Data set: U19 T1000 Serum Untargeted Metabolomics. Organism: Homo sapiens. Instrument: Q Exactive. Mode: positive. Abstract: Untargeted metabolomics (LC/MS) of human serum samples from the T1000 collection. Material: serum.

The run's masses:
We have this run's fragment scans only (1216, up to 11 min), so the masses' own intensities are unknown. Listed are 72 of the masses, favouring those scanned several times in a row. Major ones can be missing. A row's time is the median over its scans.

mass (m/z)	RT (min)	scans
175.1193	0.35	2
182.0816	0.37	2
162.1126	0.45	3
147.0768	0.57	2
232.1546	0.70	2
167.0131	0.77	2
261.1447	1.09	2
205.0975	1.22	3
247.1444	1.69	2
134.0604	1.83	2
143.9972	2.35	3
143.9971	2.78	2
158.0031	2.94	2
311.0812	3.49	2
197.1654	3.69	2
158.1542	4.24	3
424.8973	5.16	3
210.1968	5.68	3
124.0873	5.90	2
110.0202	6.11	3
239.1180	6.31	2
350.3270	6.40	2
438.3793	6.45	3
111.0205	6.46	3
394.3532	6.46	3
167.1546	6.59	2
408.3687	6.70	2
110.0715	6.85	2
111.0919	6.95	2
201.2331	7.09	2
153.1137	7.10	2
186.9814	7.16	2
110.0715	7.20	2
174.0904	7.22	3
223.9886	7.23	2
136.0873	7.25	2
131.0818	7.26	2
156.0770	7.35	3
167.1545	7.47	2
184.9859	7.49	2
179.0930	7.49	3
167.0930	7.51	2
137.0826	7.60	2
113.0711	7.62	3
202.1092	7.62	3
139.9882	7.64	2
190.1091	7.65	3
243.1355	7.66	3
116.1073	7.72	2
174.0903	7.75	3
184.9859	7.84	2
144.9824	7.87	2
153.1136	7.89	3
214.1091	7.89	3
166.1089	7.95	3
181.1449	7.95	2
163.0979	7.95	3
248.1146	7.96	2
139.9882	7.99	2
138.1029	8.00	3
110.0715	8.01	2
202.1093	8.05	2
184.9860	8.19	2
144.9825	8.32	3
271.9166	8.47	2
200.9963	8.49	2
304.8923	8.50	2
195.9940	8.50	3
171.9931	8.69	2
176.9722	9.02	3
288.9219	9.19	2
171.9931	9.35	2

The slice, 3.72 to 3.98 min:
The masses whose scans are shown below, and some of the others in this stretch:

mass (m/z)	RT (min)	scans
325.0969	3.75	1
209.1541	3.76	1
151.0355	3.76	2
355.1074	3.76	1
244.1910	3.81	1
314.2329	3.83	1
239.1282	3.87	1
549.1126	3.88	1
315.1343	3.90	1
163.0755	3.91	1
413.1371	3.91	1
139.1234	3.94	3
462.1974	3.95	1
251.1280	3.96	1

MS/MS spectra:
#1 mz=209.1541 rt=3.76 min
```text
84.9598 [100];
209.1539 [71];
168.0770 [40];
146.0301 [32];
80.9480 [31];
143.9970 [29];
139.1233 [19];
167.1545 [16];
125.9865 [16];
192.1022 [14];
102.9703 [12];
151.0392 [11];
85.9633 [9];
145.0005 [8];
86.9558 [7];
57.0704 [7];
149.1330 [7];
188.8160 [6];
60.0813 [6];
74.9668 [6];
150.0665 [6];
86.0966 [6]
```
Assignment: Tentative composition C13H21O2+. A better scan would help confirm this. Some main peaks are unassigned, so the spectrum may be mixed.

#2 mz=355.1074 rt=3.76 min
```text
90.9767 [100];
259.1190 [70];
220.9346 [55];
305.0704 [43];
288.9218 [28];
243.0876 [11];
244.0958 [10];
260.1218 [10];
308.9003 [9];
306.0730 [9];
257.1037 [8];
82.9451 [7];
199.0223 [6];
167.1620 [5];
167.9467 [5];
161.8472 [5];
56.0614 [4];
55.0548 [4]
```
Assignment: The ion is C14H19N4O5S+. A better scan would help confirm this. Some main peaks are unassigned, so the spectrum may be mixed.

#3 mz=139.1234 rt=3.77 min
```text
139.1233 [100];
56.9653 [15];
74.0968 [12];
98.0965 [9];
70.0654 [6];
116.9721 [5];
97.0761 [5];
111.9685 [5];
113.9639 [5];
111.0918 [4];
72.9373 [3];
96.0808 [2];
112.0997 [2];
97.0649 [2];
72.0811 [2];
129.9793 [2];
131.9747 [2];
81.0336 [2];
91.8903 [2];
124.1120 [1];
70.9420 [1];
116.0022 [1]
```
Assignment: Tentative composition C8H15N2+. The call may need more than this one scan.
Peak assignments: 70.0654: C4H8N+ | 72.0811: C4H10N+ | 74.0968: C4H12N+ | 96.0808: C6H10N+ | 97.0761: C5H9N2+ | 98.0965: C6H12N+ | 111.0918: C6H11N2+ | 139.1233: C8H15N2+ (precursor)

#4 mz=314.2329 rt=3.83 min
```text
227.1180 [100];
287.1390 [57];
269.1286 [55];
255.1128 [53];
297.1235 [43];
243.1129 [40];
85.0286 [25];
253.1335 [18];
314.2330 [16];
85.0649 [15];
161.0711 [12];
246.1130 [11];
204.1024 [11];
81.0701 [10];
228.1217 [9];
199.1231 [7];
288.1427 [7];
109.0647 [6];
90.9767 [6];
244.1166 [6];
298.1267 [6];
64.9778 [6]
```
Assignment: Tentative composition C17H32NO4+. Some main peaks are unassigned, so the spectrum may be mixed.

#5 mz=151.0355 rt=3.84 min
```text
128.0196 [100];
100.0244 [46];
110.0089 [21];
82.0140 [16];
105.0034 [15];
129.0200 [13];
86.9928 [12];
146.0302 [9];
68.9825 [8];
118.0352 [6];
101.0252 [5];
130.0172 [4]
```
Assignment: Probably not a sample metabolite as such: magnesium adduct ion, MgC5H7N2O2+.

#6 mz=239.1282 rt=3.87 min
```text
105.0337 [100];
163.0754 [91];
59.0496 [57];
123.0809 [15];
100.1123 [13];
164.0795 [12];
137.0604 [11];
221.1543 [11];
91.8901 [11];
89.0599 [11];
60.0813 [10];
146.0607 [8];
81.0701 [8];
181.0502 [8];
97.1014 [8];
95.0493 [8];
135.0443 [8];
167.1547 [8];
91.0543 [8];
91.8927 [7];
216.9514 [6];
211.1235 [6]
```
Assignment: Likely formula C13H18O4 ([M+H]+, ion C13H19O4+).
Peak assignments: 59.0496: C3H7O+ | 81.0701: C6H9+ | 89.0599: C4H9O2+ | 91.0543: C7H7+ | 95.0493: C6H7O+ | 97.1014: C7H13+ | 105.0337: C7H5O+ | 123.0809: C8H11O+ | 135.0443: C8H7O2+ | 137.0604: C8H9O2+ | 163.0754: C10H11O2+ | 181.0502: C9H9O4+

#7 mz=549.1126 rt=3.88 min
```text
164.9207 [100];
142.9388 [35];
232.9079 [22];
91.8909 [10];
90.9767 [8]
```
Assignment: Reads as inorganic or metal-containing ion.

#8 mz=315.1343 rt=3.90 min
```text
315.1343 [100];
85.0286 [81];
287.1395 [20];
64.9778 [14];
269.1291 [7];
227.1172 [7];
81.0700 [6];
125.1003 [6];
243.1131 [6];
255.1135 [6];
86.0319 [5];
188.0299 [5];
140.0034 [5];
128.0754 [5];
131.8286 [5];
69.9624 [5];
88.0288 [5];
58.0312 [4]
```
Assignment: Likely formula C17H18N2O4 ([M+H]+, ion C17H19N2O4+).
Peak assignments: 81.0700: C6H9+ | 85.0286: C4H5O2+ | 243.1131: C14H15N2O2+ | 255.1135: C15H15N2O2+ | 269.1291: C16H17N2O2+ | 287.1395: C16H19N2O3+ | 315.1343: C17H19N2O4+ (precursor)
Structure candidates for C17H18N2O4 [M+H]+, most likely first: COC(=O)c1cnn(CCC2(C)OC=CO2)c1-c1ccccc1 (0.08) | COC(=O)c1cn(CCC2(C)OC=CO2)nc1-c1ccccc1 (0.07) | not listed (0.85)

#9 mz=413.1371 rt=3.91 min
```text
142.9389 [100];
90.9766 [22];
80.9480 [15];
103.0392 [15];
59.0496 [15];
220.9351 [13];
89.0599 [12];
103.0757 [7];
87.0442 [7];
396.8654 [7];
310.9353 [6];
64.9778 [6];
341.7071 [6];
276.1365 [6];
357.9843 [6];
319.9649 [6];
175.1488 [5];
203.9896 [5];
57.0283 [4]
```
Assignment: Fragments with one fitting formula: 103.0757 C5H11O2+, 103.0392 C4H7O3+, 89.0599 C4H9O2+, 87.0442 C4H7O2+, 59.0496 C3H7O+.

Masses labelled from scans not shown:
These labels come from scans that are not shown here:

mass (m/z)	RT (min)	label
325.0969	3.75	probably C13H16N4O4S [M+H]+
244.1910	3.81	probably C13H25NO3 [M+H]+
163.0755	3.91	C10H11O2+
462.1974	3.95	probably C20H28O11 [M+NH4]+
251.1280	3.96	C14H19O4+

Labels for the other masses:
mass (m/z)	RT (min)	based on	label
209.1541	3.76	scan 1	tentatively C13H21O2+ (the spectrum may be mixed)
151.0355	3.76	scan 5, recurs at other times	probably a magnesium adduct ion (perhaps background, or a peak's tail)
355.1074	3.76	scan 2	probably C14H19N4O5S+ (the spectrum may be mixed)
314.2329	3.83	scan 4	tentatively C17H32NO4+ (the spectrum may be mixed)
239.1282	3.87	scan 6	probably C13H18O4 [M+H]+
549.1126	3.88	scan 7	probably an inorganic or metal-containing ion
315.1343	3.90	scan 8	probably C17H18N2O4 [M+H]+
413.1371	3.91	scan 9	unknown
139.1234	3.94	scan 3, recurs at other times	tentatively C8H15N2+ (perhaps background, or a peak's tail)